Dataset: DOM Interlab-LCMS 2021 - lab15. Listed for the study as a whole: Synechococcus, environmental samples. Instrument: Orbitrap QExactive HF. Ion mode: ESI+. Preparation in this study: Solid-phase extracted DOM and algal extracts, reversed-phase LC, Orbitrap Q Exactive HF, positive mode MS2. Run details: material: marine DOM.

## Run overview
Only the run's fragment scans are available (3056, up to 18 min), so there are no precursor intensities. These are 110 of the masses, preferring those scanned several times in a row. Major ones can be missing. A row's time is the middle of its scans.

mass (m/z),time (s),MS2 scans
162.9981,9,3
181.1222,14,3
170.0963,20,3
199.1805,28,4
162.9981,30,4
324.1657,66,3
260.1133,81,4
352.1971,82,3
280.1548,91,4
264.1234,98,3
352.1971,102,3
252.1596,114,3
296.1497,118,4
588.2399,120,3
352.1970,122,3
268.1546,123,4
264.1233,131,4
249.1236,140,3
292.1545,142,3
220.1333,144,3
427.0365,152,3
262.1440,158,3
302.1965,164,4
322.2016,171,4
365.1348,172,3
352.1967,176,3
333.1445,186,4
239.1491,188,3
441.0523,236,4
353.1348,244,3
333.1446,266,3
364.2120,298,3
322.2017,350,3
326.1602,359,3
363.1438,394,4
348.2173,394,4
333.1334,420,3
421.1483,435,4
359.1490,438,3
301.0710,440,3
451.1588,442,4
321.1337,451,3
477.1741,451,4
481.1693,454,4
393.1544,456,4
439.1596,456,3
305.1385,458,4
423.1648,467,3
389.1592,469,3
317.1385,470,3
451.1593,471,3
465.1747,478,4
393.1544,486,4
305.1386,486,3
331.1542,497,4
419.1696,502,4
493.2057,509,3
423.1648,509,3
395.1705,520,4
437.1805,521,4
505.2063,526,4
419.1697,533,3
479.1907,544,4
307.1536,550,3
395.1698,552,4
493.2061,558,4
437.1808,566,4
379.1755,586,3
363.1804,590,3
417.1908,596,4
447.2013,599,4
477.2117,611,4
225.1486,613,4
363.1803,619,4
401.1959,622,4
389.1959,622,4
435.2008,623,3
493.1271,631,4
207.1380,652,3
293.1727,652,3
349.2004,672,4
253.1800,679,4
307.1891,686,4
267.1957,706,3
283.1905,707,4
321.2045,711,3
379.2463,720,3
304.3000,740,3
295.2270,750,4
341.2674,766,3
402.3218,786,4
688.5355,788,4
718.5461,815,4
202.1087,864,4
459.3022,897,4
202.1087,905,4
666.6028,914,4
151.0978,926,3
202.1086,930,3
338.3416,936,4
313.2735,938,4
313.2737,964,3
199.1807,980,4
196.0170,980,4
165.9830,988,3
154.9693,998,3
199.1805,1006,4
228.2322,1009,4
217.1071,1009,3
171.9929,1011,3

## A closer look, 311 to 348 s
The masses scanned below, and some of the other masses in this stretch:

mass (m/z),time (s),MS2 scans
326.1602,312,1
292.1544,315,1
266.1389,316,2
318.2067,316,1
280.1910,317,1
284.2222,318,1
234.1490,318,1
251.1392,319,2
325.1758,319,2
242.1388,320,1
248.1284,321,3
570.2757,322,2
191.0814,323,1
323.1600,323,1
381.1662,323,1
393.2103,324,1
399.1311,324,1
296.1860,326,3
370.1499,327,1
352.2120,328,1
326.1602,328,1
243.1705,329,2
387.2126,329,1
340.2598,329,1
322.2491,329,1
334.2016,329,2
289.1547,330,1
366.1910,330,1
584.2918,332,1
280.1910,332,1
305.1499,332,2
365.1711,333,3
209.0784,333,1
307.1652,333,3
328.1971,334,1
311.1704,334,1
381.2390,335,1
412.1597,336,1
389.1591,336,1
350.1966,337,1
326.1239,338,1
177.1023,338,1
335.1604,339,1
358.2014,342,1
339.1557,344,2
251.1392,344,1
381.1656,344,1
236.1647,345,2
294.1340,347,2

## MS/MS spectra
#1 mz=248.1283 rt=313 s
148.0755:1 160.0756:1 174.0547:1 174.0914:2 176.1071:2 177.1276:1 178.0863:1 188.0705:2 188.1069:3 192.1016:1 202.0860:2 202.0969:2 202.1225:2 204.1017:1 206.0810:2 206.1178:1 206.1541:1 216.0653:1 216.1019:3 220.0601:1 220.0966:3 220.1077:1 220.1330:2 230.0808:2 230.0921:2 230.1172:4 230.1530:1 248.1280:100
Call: Composition C14H18NO3+; not identified further.
Fragment ions: 148.0755 C9H10NO+ (loss of C5H8O2); 160.0756 C10H10NO+ (loss of C4H8O2); 174.0547 C10H8NO2+ (loss of C4H10O); 174.0914 C11H12NO+ (loss of C3H6O2); 176.1071 C11H14NO+ (loss of C3H4O2); 177.1276 C12H17O+ (loss of C2HNO2); 178.0863 C10H12NO2+ (loss of C4H6O); 188.0705 C11H10NO2+ (loss of C3H8O); 188.1069 C12H14NO+ (loss of C2H4O2); 192.1016 C11H14NO2+ (loss of C3H4O); 202.0860 C12H12NO2+ (loss of C2H6O); 202.1225 C13H16NO+ (loss of CH2O2); 204.1017 C12H14NO2+ (loss of C2H4O); 206.0810 C11H12NO3+ (loss of C3H6); 206.1178 C12H16NO2+ (loss of C2H2O); 216.1019 C13H14NO2+ (loss of CH4O); 220.0966 C12H14NO3+ (loss of C2H4); 220.1330 C13H18NO2+ (loss of CO); 248.1280 precursor

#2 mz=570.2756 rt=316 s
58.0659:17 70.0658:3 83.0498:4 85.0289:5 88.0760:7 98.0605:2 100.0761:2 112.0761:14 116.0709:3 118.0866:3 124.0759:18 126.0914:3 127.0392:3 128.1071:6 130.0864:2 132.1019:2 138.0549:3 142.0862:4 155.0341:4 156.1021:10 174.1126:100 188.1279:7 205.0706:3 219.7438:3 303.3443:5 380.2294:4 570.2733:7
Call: Best ion formula, uncertain: C24H44NO14+.
Fragment ions: 58.0659 C3H8N+; 83.0498 C5H7O+; 85.0289 C4H5O2+; 88.0760 C4H10NO+; 112.0761 C6H10NO+; 124.0759 C7H10NO+; 128.1071 C7H14NO+; 156.1021 C8H14NO2+; 174.1126 C8H16NO3+; 188.1279 C9H18NO3+; 570.2733 precursor

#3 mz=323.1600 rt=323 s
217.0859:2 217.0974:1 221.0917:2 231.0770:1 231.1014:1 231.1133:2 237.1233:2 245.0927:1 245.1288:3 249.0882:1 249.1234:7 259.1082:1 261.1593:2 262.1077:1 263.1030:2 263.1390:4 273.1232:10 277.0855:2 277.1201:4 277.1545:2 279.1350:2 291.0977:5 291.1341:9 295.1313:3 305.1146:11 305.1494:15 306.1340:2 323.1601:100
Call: Best ion formula, uncertain: C16H23N2O5+.
Fragment ions: 217.0859 C13H13O3+ (loss of C3H10N2O2); 217.0974 C12H13N2O2+ (loss of C4H10O3); 231.1014 C14H15O3+ (loss of C2H8N2O2); 231.1133 C13H15N2O2+ (loss of C3H8O3); 237.1233 C12H17N2O3+ (loss of C4H6O2); 245.0927 C13H13N2O3+; 245.1288 C14H17N2O2+ (loss of C2H6O3); 249.0882 C12H13N2O4+ (loss of C4H10O); 249.1234 C13H17N2O3+ (loss of C3H6O2); 259.1082 C14H15N2O3+; 262.1077 C14H16NO4+ (loss of C2H7NO); 263.1030 C13H15N2O4+ (loss of C3H8O); 263.1390 C14H19N2O3+ (loss of C2H4O2); 273.1232 C15H17N2O3+; 277.1201 C14H17N2O4+ (loss of C2H6O); 277.1545 C15H21N2O3+ (loss of CH2O2); 279.1350 C14H19N2O4+ (loss of C2H4O); 291.1341 C15H19N2O4+ (loss of CH4O); 305.1494 C16H21N2O4+ (loss of H2O); 306.1340 C16H20NO5+ (loss of NH3); 323.1601 precursor

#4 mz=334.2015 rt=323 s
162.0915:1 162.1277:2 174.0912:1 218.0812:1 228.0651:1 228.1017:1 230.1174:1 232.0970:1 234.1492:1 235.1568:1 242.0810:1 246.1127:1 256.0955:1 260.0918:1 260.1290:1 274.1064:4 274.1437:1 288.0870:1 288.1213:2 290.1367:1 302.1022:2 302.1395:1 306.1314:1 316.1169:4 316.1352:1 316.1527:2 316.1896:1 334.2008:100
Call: Best ion formula, uncertain: C19H28NO4+. A better scan would help confirm this.

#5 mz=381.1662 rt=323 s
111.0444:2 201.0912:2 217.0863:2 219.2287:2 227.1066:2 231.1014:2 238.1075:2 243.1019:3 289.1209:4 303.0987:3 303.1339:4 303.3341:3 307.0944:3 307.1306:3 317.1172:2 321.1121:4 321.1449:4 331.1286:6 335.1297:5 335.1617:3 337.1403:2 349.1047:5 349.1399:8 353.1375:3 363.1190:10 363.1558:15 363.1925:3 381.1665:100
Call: Best ion formula, uncertain: C18H25N2O7+. A better scan would help confirm this.
Fragment ions: 111.0444 C6H7O2+; 201.0912 C13H13O2+ (loss of C5H12N2O5); 217.0863 C13H13O3+ (loss of C5H12N2O4); 227.1066 C15H15O2+ (loss of C3H10N2O5); 231.1014 C14H15O3+ (loss of C4H10N2O4); 238.1075 C12H16NO4+ (loss of C6H9NO3); 243.1019 C15H15O3+ (loss of C3H10N2O4); 303.0987 C15H15N2O5+; 303.1339 C16H19N2O4+ (loss of C2H6O3); 307.0944 C14H15N2O6+ (loss of C4H10O); 307.1306 C15H19N2O5+ (loss of C3H6O2); 321.1449 C16H21N2O5+ (loss of C2H4O2); 335.1617 C17H23N2O5+ (loss of CH2O2); 337.1403 C16H21N2O6+ (loss of C2H4O); 349.1399 C17H21N2O6+ (loss of CH4O); 363.1558 C18H23N2O6+ (loss of H2O); 381.1665 precursor

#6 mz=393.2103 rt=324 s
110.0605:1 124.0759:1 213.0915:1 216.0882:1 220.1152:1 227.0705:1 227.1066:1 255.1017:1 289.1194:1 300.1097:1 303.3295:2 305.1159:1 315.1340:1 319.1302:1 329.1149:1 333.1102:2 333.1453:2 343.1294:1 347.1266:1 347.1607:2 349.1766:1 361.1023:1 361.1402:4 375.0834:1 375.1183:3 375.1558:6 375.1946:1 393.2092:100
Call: By mass alone: 124.0759 C7H10NO+, 110.0605 C6H8NO+.

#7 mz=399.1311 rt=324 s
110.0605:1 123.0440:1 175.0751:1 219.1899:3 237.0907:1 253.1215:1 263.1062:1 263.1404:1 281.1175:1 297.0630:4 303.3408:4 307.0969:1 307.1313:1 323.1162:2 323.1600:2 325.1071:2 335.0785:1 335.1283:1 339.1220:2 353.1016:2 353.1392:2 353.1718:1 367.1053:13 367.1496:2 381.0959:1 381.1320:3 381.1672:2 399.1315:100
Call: Precursor loses CH4O to 367.1053. By mass alone: 110.0605 C6H8NO+.

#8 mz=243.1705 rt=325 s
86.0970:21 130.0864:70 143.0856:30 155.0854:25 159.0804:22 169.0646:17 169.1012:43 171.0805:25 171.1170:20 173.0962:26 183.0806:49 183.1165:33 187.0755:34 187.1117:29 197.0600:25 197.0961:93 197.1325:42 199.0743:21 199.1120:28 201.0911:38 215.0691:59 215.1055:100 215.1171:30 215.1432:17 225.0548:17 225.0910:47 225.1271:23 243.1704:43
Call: Best ion formula, uncertain: C12H23N2O3+. A better scan would help confirm this.

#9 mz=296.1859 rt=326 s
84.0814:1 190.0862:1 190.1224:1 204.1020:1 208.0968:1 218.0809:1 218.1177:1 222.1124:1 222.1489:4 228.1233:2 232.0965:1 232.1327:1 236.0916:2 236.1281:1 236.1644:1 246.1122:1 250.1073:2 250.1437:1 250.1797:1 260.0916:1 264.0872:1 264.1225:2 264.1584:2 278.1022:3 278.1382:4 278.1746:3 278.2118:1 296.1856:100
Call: Precursor loses C2H6O to 250.1437, C2H4O2 to 236.1644, C5H8 to 228.1233. By mass alone: 84.0814 C5H10N+.

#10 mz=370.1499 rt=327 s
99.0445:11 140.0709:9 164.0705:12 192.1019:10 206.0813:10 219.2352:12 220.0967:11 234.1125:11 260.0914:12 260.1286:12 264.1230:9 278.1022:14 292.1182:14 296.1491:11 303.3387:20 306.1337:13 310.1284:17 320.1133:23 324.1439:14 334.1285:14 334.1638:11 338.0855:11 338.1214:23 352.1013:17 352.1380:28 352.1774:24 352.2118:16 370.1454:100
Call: Best ion formula, uncertain: C17H24NO8+.
Fragment ions: 99.0445 C5H7O2+; 140.0709 C7H10NO2+; 164.0705 C9H10NO2+; 192.1019 C11H14NO2+ (loss of C6H10O6); 206.0813 C11H12NO3+ (loss of C6H12O5); 220.0967 C12H14NO3+ (loss of C5H10O5); 234.1125 C13H16NO3+ (loss of C4H8O5); 260.1286 C15H18NO3+ (loss of C2H6O5); 264.1230 C14H18NO4+ (loss of C3H6O4); 278.1022 C14H16NO5+ (loss of C3H8O3); 292.1182 C15H18NO5+ (loss of C2H6O3); 296.1491 C15H22NO5+ (loss of C2H2O3); 306.1337 C16H20NO5+ (loss of CH2O2 + H2O); 310.1284 C15H20NO6+ (loss of C2H4O2); 320.1133 C16H18NO6+; 334.1285 C17H20NO6+ (loss of 2 H2O)

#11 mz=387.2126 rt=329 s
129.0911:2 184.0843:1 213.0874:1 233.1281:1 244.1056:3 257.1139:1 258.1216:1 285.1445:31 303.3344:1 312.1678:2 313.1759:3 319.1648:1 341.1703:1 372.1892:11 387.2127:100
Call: Formula candidates: C18H31N2O7+ 0.64. Top candidate: [M+H]+ of C18H30N2O7. Assuming C18H31N2O7+: peaks explained: 313.1759 C15H25N2O5+, 285.1445 C13H21N2O5+, 129.0911 C7H13O2+.

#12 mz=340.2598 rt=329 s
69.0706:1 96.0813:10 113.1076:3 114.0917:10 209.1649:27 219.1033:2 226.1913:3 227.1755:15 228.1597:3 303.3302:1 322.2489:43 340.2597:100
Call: Tentatively O=C1CCCCCNC(=O)CCCCCNC(=O)CCCCCN1 (C18H33N3O3, [M+H]+). Class: Lactams.
Fragment ions: 96.0813 C6H10N+; 113.1076 C6H13N2+; 114.0917 C6H12NO+; 209.1649 C12H21N2O+ (loss of C6H13NO2); 226.1913 C12H24N3O+ (loss of C6H10O2); 227.1755 C12H23N2O2+ (loss of C6H11NO); 228.1597 C12H22NO3+ (loss of C6H12N2); 322.2489 C18H32N3O2+ (loss of H2O); 340.2597 precursor
Possible structures for C18H33N3O3 [M+H]+ (probability): O=C1CCCCCNC(=O)CCCCCNC(=O)CCCCCN1 0.61; something else 0.39

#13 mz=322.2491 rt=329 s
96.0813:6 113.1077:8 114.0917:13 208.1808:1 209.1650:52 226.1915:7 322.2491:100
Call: Elutes with scan 12, and together they fit one molecule, C18H33N3O3, as [M+H]+ there and [M+H-H2O]+ here. So this ion is probably C18H32N3O2+.
Fragment ions: 96.0813 C6H10N+; 113.1077 C6H13N2+; 114.0917 C6H12NO+; 209.1650 C12H21N2O+ (loss of C6H11NO); 226.1915 C12H24N3O+ (loss of C6H8O); 322.2491 precursor

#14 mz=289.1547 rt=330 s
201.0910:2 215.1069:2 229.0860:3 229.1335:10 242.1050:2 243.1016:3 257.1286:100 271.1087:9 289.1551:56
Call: Tentatively COC(=O)c1ccc(C)cc1C1=NC(C)(C(C)C)C(=O)N1 (C16H20N2O3, [M+H]+).
Fragment ions: 229.1335 C14H17N2O+ (loss of C2H4O2); 257.1286 C15H17N2O2+ (loss of CH4O); 289.1551 precursor
Possible structures for C16H20N2O3 [M+H]+ (probability): COC(=O)c1ccc(C)cc1C1=NC(C)(C(C)C)C(=O)N1 0.61; Imazamethabenz methyl (meta), COC(=O)c1cc(C)ccc1C1=NC(C)(C(C)C)C(=O)N1 0.16; Rollipyrrole, C=CC1=C(C)C(=O)NC1(C=C1NC(=O)C(CC)=C1C)OC 0.06; CCC1=C(C)C(=O)NC1=Cc1[nH]c(C)c(C(=O)OC)c1C 0.04; something else 0.13

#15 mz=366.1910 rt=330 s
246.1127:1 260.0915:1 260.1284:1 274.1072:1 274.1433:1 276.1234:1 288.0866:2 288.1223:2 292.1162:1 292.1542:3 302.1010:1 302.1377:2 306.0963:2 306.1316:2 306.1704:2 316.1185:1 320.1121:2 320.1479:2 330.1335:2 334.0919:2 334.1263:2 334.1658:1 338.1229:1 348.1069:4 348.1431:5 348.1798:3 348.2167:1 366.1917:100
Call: Precursor loses CH4O to 334.1658, C2H4O2 to 306.1704.

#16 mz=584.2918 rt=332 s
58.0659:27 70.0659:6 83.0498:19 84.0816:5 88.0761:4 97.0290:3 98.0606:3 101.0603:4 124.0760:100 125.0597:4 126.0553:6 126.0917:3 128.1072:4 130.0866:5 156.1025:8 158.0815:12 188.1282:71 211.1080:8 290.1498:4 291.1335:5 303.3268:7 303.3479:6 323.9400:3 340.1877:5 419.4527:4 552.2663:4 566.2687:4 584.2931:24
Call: By mass alone: 158.0815 C7H12NO3+, 156.1025 C8H14NO2+, 130.0866 C6H12NO2+, 126.0553 C6H8NO2+, 124.0760 C7H10NO+, 84.0816 C5H10N+, 83.0498 C5H7O+, 70.0659 C4H8N+, 58.0659 C3H8N+.

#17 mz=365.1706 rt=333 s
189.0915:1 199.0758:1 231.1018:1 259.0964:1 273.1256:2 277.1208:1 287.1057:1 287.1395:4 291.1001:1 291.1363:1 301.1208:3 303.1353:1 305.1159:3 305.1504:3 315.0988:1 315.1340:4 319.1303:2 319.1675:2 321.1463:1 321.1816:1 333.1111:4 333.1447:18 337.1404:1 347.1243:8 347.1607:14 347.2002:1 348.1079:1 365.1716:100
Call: Composition C18H25N2O6+; not identified further. A better scan would help confirm this.
Fragment ions: 189.0915 C12H13O2+ (loss of C6H12N2O4); 199.0758 C13H11O2+ (loss of C5H14N2O4); 231.1018 C14H15O3+ (loss of C4H10N2O3); 259.0964 C15H15O4+ (loss of C3H10N2O2); 287.1395 C16H19N2O3+ (loss of C2H6O3); 303.1353 C16H19N2O4+ (loss of C2H6O2); 305.1504 C16H21N2O4+ (loss of C2H4O2); 315.1340 C17H19N2O4+; 319.1303 C16H19N2O5+ (loss of C2H6O); 319.1675 C17H23N2O4+ (loss of CH2O2); 321.1463 C16H21N2O5+ (loss of C2H4O); 321.1816 C17H25N2O4+ (loss of CO2); 333.1447 C17H21N2O5+ (loss of CH4O); 337.1404 C16H21N2O6+ (loss of C2H4); 347.1607 C18H23N2O5+ (loss of H2O); 365.1716 precursor

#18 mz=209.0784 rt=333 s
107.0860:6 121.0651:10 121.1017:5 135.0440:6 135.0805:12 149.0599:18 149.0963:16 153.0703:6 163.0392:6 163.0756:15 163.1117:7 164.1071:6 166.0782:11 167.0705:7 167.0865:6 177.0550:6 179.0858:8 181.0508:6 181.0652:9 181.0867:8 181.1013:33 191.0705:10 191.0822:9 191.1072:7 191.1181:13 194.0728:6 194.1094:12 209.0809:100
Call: By mass alone: 107.0860 C8H11+.

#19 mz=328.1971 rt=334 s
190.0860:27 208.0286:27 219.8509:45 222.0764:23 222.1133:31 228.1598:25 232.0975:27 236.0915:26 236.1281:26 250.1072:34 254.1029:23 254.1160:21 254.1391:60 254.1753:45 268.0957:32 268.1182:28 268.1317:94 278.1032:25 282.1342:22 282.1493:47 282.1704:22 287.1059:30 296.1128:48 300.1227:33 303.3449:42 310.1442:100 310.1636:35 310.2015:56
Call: Not annotated.

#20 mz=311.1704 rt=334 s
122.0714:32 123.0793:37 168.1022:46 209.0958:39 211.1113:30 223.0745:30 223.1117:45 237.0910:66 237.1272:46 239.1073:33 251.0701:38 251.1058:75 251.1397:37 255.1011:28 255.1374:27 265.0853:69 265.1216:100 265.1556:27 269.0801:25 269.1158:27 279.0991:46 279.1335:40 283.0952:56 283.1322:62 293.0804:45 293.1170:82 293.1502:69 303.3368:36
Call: Best ion formula, uncertain: C13H27O8+. This spectrum alone may not be enough to confirm it.

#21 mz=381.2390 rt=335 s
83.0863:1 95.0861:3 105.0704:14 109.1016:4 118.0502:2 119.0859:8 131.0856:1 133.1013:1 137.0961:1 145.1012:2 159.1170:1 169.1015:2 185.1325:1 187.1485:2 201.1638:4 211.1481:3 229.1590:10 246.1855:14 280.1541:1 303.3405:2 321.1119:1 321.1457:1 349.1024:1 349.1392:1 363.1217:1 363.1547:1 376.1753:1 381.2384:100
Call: By mass alone: 169.1015 C13H13+, 145.1012 C11H13+, 119.0859 C9H11+, 118.0502 C4H8NO3+, 109.1016 C8H13+, 105.0704 C8H9+, 95.0861 C7H11+. Formula candidates: C20H33N2O5+ 0.47.

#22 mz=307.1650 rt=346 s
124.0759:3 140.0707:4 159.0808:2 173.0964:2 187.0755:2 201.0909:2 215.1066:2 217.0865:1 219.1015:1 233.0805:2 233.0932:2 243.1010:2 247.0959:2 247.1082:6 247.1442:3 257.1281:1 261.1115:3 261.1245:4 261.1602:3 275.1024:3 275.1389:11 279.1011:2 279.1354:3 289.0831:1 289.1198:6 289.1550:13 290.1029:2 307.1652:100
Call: C16H23N2O4+; most likely C16H22N2O4 as [M+H]+. No structure assigned.
Fragment ions: 124.0759 C7H10NO+ (loss of C9H13NO3); 140.0707 C7H10NO2+ (loss of C9H13NO2); 159.0808 C11H11O+ (loss of C5H12N2O3); 173.0964 C12H13O+ (loss of C4H10N2O3); 187.0755 C12H11O2+ (loss of C4H12N2O2); 201.0909 C13H13O2+ (loss of C3H10N2O2); 215.1066 C14H15O2+ (loss of C2H8N2O2); 217.0865 C13H13O3+ (loss of C3H10N2O); 219.1015 C13H15O3+ (loss of C3H8N2O); 233.0932 C12H13N2O3+ (loss of C4H10O); 247.1082 C13H15N2O3+ (loss of C3H8O); 247.1442 C14H19N2O2+ (loss of C2H4O2); 261.1245 C14H17N2O3+ (loss of C2H6O); 261.1602 C15H21N2O2+ (loss of CH2O2); 275.1389 C15H19N2O3+ (loss of CH4O); 279.1354 C14H19N2O4+ (loss of C2H4); 289.1550 C16H21N2O3+ (loss of H2O); 307.1652 precursor

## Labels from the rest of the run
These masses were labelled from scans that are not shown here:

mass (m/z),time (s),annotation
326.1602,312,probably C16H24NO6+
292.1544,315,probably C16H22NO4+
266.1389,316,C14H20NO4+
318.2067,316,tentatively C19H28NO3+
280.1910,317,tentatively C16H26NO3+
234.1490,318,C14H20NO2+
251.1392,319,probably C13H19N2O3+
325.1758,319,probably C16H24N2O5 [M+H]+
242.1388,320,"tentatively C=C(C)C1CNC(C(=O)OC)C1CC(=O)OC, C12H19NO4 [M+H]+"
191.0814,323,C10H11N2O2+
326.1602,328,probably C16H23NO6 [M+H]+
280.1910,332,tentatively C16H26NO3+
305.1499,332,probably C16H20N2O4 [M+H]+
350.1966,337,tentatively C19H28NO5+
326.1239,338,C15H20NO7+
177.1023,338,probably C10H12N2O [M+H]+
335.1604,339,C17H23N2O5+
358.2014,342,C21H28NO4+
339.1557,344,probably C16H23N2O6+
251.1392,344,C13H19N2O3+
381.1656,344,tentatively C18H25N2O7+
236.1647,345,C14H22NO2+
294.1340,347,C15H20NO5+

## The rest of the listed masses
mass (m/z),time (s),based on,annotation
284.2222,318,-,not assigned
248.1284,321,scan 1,C14H18NO3+
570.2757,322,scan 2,tentatively C24H44NO14+
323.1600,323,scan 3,tentatively C16H23N2O5+
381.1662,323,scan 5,tentatively C18H25N2O7+
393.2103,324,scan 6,not assigned
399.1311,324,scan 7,not assigned
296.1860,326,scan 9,not assigned
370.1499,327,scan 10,tentatively C17H24NO8+
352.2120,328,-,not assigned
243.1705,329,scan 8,tentatively C12H23N2O3+
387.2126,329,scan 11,not assigned
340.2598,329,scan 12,"tentatively O=C1CCCCCNC(=O)CCCCCNC(=O)CCCCCN1, C18H33N3O3 [M+H]+, usually a lab contaminant"
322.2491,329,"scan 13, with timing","probably [M+H-H2O]+ of the molecule that gives 340.2598 (tentatively O=C1CCCCCNC(=O)CCCCCNC(=O)CCCCCN1), usually a lab contaminant"
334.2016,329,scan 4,tentatively C19H28NO4+
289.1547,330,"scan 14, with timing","tentatively COC(=O)c1ccc(C)cc1C1=NC(C)(C(C)C)C(=O)N1, C16H20N2O3 [M+H]+, though it may just be [M+H-H2O]+ of the molecule that gives 307.1652 (C16H22N2O4)"
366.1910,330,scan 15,not assigned
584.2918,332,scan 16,not assigned
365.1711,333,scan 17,probably C18H25N2O6+
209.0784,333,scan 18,not assigned
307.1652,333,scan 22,probably C16H22N2O4 [M+H]+
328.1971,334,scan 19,not assigned
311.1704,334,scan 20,tentatively C13H27O8+
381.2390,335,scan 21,not assigned
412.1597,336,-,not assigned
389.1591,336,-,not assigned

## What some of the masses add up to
- At 329 s, 2 masses probably come from one molecule, tentatively O=C1CCCCCNC(=O)CCCCCNC(=O)CCCCCN1 (C18H33N3O3), usually a lab contaminant: 340.2598 [M+H]+ and 322.2491 [M+H-H2O]+.